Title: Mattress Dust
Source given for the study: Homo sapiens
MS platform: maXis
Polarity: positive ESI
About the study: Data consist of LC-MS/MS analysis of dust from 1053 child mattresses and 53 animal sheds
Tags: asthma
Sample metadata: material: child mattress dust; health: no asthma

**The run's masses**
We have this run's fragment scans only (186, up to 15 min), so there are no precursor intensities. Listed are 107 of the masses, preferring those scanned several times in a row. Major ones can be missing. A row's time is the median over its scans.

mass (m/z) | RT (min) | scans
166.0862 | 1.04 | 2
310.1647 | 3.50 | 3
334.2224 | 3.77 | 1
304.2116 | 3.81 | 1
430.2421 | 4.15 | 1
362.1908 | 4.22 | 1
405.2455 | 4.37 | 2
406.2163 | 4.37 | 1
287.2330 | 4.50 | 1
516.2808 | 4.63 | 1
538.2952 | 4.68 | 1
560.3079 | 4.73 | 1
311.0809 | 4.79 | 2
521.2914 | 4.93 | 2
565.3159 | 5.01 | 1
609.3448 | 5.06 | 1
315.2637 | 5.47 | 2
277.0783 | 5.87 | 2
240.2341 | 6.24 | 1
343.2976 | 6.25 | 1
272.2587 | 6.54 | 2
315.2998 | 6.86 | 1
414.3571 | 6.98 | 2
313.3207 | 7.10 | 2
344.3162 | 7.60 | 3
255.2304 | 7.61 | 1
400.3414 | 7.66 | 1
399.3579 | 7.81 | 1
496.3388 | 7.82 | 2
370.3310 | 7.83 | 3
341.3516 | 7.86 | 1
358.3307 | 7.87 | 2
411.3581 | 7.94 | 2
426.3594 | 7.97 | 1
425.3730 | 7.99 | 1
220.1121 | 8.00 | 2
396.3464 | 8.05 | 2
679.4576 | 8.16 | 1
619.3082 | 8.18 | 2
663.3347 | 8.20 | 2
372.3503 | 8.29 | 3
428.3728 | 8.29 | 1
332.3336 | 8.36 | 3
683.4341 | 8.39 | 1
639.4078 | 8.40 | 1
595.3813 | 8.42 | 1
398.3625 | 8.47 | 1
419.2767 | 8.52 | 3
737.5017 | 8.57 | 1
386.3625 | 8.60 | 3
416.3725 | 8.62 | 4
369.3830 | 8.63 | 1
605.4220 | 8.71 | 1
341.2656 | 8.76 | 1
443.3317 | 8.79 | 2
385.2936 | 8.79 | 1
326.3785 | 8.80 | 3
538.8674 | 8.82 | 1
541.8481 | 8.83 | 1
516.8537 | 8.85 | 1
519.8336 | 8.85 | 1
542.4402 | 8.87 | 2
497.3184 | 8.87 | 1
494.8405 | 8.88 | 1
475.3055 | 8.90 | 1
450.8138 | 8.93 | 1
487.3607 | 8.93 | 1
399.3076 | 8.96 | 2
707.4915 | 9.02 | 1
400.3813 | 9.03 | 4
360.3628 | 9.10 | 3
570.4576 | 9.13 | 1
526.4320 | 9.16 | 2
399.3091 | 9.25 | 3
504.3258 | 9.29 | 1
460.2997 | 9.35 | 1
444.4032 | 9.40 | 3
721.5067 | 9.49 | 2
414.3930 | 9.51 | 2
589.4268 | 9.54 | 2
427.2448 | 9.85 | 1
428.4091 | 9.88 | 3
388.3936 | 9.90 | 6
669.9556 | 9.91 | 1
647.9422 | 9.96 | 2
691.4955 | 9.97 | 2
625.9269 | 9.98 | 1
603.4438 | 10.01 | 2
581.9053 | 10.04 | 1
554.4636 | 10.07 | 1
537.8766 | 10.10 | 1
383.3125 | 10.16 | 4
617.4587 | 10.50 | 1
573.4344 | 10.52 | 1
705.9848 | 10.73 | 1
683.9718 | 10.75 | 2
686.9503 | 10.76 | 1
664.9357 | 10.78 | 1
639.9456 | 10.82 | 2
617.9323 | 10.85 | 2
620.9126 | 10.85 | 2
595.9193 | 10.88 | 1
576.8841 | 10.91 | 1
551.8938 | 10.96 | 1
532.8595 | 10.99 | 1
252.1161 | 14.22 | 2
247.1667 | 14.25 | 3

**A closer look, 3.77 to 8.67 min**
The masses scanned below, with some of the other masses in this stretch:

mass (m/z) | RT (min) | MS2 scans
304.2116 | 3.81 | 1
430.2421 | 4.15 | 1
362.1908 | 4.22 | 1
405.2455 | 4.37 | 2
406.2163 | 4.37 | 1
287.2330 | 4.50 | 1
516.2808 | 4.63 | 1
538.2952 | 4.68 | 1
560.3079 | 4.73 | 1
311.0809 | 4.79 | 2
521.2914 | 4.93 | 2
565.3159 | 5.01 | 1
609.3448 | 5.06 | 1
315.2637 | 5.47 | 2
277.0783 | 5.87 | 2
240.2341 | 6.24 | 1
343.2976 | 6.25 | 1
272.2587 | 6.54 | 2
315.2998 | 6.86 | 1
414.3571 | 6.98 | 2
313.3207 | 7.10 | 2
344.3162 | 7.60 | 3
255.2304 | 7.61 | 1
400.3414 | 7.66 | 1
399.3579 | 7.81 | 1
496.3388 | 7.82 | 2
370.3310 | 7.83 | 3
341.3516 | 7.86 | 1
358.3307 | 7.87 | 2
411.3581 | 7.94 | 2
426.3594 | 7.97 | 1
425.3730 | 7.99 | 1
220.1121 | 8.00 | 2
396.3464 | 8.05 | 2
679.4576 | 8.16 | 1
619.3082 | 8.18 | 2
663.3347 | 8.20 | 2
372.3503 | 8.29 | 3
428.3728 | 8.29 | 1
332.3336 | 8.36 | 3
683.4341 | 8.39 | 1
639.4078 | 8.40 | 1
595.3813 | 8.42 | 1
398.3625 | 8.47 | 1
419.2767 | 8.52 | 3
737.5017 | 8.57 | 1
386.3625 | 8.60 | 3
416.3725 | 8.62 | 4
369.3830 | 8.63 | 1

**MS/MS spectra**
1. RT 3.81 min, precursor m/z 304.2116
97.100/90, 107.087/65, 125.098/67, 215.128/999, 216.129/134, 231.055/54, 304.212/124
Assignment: C15H30NO5+; most likely C15H30NO5 as [M]+. No structure assigned. Estimated probability 0.79.
Structure candidates for C15H30NO5 [M]+, most likely first:
0.18 C[N+](C)(CCO)CCOC(=O)CCCCCCCC(=O)O (in silico)
0.82 not listed

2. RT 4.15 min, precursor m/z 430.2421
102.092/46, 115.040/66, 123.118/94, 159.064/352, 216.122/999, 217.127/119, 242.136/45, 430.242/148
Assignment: [M+H]+ of C21H35NO8, probably COC(=O)CCC(=O)OCCN1C(C)(C)CC(OC(=O)CCC(=O)OC)CC1(C)C. Estimated probability 0.78. Class: Carboxylic acids and derivatives.
Structure candidates for C21H35NO8 [M+H]+, most likely first:
0.78 COC(=O)CCC(=O)OCCN1C(C)(C)CC(OC(=O)CCC(=O)OC)CC1(C)C
0.22 not listed

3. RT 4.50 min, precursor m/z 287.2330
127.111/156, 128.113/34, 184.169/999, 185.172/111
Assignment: [M+H]+ of C15H30N2O3, probably carboxymethyl-dimethyl-[3-(octanoylamino)propyl]azanium, CCCCCCCC(=O)NCCC[N+](C)(C)CC(=O)[O-]. Estimated probability 0.82.
Structure candidates for C15H30N2O3 [M+H]+, most likely first:
0.82 carboxymethyl-dimethyl-[3-(octanoylamino)propyl]azanium, CCCCCCCC(=O)NCCC[N+](C)(C)CC(=O)[O-]
0.18 not listed

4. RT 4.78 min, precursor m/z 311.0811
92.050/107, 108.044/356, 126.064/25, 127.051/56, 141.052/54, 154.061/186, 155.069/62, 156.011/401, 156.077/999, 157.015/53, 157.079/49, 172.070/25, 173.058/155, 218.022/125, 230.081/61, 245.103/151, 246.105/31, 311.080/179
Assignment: [M+H]+ of C12H14N4O4S, probably Sulfadimethoxine, COc1cc(NS(=O)(=O)c2ccc(N)cc2)nc(OC)n1. Estimated probability 0.78. Class: Benzene and substituted derivatives.
Structure candidates for C12H14N4O4S [M+H]+, most likely first:
0.78 Sulfadimethoxine, COc1cc(NS(=O)(=O)c2ccc(N)cc2)nc(OC)n1
0.09 sulphamoprine, COc1cc(OC)nc(NS(=O)(=O)c2ccc(N)cc2)n1
0.05 Sulfadoxine, COc1ncnc(NS(=O)(=O)c2ccc(N)cc2)c1OC
0.08 not listed

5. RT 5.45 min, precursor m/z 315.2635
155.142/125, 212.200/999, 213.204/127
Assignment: Tentatively 2-[3-(decanoylamino)propyl-dimethylazaniumyl]acetate, CCCCCCCCCC(=O)NCCC[N+](C)(C)CC(=O)[O-] (C17H34N2O3, [M+H]+). Estimated probability 0.54.
Structure candidates for C17H34N2O3 [M+H]+, most likely first:
0.54 2-[3-(decanoylamino)propyl-dimethylazaniumyl]acetate, CCCCCCCCCC(=O)NCCC[N+](C)(C)CC(=O)[O-]
0.46 not listed

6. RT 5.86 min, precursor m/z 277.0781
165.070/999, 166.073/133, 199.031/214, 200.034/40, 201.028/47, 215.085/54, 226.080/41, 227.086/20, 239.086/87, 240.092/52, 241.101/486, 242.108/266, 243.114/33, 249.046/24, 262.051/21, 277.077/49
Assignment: [M+H-H2O]+ of C19H15ClO, probably (2-Chlorophenyl)diphenylmethanol, OC(c1ccccc1)(c1ccccc1)c1ccccc1Cl. Estimated probability 0.76. Class: Triphenyl compounds.
Structure candidates for C19H15ClO [M+H-H2O]+, most likely first:
0.76 (2-Chlorophenyl)diphenylmethanol, OC(c1ccccc1)(c1ccccc1)c1ccccc1Cl
0.24 not listed

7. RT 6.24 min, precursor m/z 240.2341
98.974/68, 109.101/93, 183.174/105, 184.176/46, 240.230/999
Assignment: The ion is C15H30NO+. A better scan would help confirm this. Estimated probability 0.93.

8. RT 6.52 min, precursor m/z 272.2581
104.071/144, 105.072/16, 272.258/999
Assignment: The ion is C16H34NO2+. Estimated probability 1.00.

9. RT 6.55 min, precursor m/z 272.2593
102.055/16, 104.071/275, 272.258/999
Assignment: The ion is C16H34NO2+. Estimated probability 1.00.

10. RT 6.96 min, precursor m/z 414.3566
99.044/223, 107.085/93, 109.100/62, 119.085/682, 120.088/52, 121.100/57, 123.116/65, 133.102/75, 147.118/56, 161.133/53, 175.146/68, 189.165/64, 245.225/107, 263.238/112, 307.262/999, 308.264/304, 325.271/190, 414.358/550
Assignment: Tentative composition C24H48NO4+.

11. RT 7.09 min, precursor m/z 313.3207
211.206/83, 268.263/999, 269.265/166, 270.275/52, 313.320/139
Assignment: Likely N-[3-(dimethylamino)propyl]tetradecanamide, CCCCCCCCCCCCCC(=O)NCCCN(C)C or a close isomer (C19H40N2O, [M+H]+). Estimated probability 0.81. Class: Fatty Acyls.

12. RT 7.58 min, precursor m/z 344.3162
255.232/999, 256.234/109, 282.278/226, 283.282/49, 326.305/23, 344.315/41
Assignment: Tentative composition C20H42NO3+. Estimated probability 0.74.

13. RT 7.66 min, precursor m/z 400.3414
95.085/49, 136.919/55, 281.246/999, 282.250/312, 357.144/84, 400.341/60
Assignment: Tentative composition C23H46NO4+. Estimated probability 0.74.
Structure candidates for C23H46NO4 [M]+, most likely first:
0.16 2-[(3S)-3-acetyloxyhexadecanoyl]oxyethyl-trimethylazanium, CCCCCCCCCCCCCC(CC(=O)OCC[N+](C)(C)C)OC(C)=O
0.84 not listed

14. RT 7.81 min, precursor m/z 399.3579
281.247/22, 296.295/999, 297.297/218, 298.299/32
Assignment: Likely pendecamaine, CCCCCCCCCCCCCCCC(=O)NCCC[N+](C)(C)CC(=O)[O-] or a close isomer (C23H46N2O3, [M+H]+). Estimated probability 0.80. Class: Carboxylic acids and derivatives.

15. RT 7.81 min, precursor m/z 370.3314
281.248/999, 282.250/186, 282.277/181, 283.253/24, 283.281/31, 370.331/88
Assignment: C22H44NO3+; most likely C22H44NO3 as [M]+. No structure assigned. Estimated probability 0.81.
Structure candidates for C22H44NO3 [M]+, most likely first:
0.19 CCCCCCC=CCCCCCCCC(=O)OCC[N+](C)(C)CCO (in silico)
0.81 not listed

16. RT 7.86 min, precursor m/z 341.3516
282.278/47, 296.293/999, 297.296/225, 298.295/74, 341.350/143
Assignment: Likely N-[3-(dimethylamino)propyl]hexadecanamide, CCCCCCCCCCCCCCCC(=O)NCCCN(C)C or a close isomer (C21H44N2O, [M+H]+). Estimated probability 0.74. Class: Fatty Acyls.

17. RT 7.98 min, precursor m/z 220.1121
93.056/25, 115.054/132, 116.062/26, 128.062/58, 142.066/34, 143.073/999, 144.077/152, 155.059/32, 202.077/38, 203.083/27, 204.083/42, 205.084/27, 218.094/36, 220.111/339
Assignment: Tentatively N-Phenyl-1-naphthylamine, c1ccc(Nc2cccc3ccccc23)cc1 (C16H13N, [M+H]+). Estimated probability 0.58. Class: Naphthalenes.
Structure candidates for C16H13N [M+H]+, most likely first:
0.58 N-Phenyl-1-naphthylamine, c1ccc(Nc2cccc3ccccc23)cc1
0.28 N-Phenyl-2-naphthylamine, c1ccc(Nc2ccc3ccccc3c2)cc1
0.04 C1=CC(=CNc2ccc3ccccc3c2)C=C1
0.10 not listed

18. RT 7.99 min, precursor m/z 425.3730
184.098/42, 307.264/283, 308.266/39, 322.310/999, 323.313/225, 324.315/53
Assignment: Tentatively CCCCCCCCC=CCCCCCCCC(=O)NCCC[N+](C)(C)CC(=O)[O-] or a related isomer (C25H48N2O3, [M+H]+). Estimated probability 0.68.

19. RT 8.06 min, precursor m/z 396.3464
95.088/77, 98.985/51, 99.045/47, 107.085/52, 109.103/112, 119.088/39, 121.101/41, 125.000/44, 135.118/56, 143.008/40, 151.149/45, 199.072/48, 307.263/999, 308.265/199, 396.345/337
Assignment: Tentative composition C24H46NO3+. Estimated probability 0.63.
Structure candidates for C24H46NO3 [M]+, most likely first:
0.16 CCCCCC=CCC=CCCCCCCCC(=O)OCC[N+](C)(C)CCO (in silico)
0.84 not listed

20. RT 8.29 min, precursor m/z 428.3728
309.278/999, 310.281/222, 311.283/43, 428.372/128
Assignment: Tentatively CCCCCCCCC=CCCCCCCCC(=O)OCC[N+](C)(CCO)CCO or a related isomer (C25H50NO4, [M]+). Estimated probability 0.59.

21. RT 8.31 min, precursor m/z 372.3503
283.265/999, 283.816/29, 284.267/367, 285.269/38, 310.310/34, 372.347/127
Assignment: Tentatively 2-hexadecanoyloxyethyl-(2-hydroxyethyl)-dimethylazanium, CCCCCCCCCCCCCCCC(=O)OCC[N+](C)(C)CCO or a related isomer (C22H46NO3, [M]+). Estimated probability 0.63. Class: Organonitrogen compounds.

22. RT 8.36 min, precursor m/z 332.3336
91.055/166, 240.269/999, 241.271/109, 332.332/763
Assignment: Tentatively dodecyl-[(4-ethylphenyl)methyl]-dimethylazanium, CCCCCCCCCCCC[N+](C)(C)Cc1ccc(CC)cc1 or a related isomer (C23H42N, [M]+). A better scan would help confirm this. Estimated probability 0.54.

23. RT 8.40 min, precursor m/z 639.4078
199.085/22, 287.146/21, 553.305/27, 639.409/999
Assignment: Tentative composition C33H60NaO10+. A better scan would help confirm this.

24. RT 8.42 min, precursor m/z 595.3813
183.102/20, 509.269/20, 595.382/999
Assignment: The ion is C33H55O9+. A better scan would help confirm this. Estimated probability 0.91.
Structure candidates for C33H54O9 [M+H]+, most likely first:
0.30 CC(C)CCC(O)C(C)C1C(OC2OC(CO)C(O)C(O)C2O)CC2C3CC=C4CC(O)CCC4(C)C3CC(=O)C21C
0.70 not listed

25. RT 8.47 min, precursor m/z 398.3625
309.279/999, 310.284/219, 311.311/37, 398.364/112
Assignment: Tentatively CCCCCCCCC=CCCCCCCCC(=O)OCC[N+](C)(C)CCO or a related isomer (C24H48NO3, [M]+). Estimated probability 0.58. Class: Fatty Acyls.

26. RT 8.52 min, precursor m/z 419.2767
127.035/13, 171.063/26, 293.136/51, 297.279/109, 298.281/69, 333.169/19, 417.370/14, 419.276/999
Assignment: Tentative composition C23H40NaO5+. This ion alone may not settle the call. Estimated probability 0.74.

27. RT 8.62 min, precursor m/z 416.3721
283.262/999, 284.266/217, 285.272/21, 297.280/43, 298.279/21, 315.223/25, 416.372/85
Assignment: Tentative composition C24H50NO4+. Estimated probability 0.71.

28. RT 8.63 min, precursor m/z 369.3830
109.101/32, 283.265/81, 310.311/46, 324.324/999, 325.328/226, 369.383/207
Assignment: Likely Stearamidopropyl dimethylamine, CCCCCCCCCCCCCCCCCC(=O)NCCCN(C)C or a close isomer (C23H48N2O, [M+H]+). Estimated probability 0.80. Class: Fatty Acyls.

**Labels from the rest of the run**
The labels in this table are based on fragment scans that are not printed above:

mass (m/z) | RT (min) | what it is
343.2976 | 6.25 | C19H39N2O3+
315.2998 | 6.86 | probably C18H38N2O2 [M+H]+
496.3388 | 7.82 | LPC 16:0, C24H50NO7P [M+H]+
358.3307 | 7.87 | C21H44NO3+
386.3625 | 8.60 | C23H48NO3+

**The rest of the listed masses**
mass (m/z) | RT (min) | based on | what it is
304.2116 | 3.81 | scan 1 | probably C15H30NO5 [M]+
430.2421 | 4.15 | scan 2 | likely COC(=O)CCC(=O)OCCN1C(C)(C)CC(OC(=O)CCC(=O)OC)CC1(C)C, C21H35NO8 [M+H]+, usually a lab contaminant
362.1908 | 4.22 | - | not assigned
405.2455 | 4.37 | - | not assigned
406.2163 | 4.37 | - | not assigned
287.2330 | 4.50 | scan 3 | likely carboxymethyl-dimethyl-[3-(octanoylamino)propyl]azanium, C15H30N2O3 [M+H]+, usually a lab contaminant
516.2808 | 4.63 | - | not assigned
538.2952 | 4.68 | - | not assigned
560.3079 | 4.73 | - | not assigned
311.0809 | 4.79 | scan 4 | likely Sulfadimethoxine, C12H14N4O4S [M+H]+, often an added standard
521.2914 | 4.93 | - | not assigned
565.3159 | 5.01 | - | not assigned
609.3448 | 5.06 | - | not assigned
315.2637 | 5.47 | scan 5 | tentatively 2-[3-(decanoylamino)propyl-dimethylazaniumyl]acetate, C17H34N2O3 [M+H]+, usually a lab contaminant
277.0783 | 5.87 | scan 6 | likely (2-Chlorophenyl)diphenylmethanol, C19H15ClO [M+H-H2O]+
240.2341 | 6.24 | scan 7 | probably C15H30NO+
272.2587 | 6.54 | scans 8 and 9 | C16H34NO2+
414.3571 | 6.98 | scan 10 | tentatively C24H48NO4+
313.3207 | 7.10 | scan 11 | likely N-[3-(dimethylamino)propyl]tetradecanamide or an isomer, C19H40N2O [M+H]+, usually a lab contaminant
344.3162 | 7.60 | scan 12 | tentatively C20H42NO3+
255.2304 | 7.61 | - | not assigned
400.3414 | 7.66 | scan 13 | tentatively C23H46NO4+
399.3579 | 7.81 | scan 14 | likely pendecamaine or an isomer, C23H46N2O3 [M+H]+, usually a lab contaminant
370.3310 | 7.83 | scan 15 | probably C22H44NO3 [M]+
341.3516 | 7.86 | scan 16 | likely N-[3-(dimethylamino)propyl]hexadecanamide or an isomer, C21H44N2O [M+H]+, usually a lab contaminant
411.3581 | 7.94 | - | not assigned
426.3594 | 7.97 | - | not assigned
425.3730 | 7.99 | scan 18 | tentatively CCCCCCCCC=CCCCCCCCC(=O)NCCC[N+](C)(C)CC(=O)[O-] or an isomer, C25H48N2O3 [M+H]+, usually a lab contaminant
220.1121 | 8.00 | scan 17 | tentatively N-Phenyl-1-naphthylamine, C16H13N [M+H]+, usually a lab contaminant
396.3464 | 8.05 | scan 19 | tentatively C24H46NO3+
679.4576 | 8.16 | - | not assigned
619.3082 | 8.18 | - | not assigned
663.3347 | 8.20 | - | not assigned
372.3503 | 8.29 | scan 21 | tentatively 2-hexadecanoyloxyethyl-(2-hydroxyethyl)-dimethylazanium or an isomer, C22H46NO3 [M]+
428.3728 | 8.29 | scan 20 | tentatively CCCCCCCCC=CCCCCCCCC(=O)OCC[N+](C)(CCO)CCO or an isomer, C25H50NO4 [M]+, usually a lab contaminant
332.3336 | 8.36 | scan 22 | tentatively dodecyl-[(4-ethylphenyl)methyl]-dimethylazanium or an isomer, C23H42N [M]+, usually a lab contaminant
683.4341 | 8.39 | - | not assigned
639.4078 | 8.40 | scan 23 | tentatively C33H60NaO10+
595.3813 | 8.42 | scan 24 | probably C33H55O9+
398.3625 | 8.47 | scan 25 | tentatively CCCCCCCCC=CCCCCCCCC(=O)OCC[N+](C)(C)CCO or an isomer, C24H48NO3 [M]+, usually a lab contaminant
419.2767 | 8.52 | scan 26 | tentatively C23H40NaO5+
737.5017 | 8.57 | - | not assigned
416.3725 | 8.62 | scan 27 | tentatively C24H50NO4+
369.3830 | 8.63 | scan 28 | likely Stearamidopropyl dimethylamine or an isomer, C23H48N2O [M+H]+, usually a lab contaminant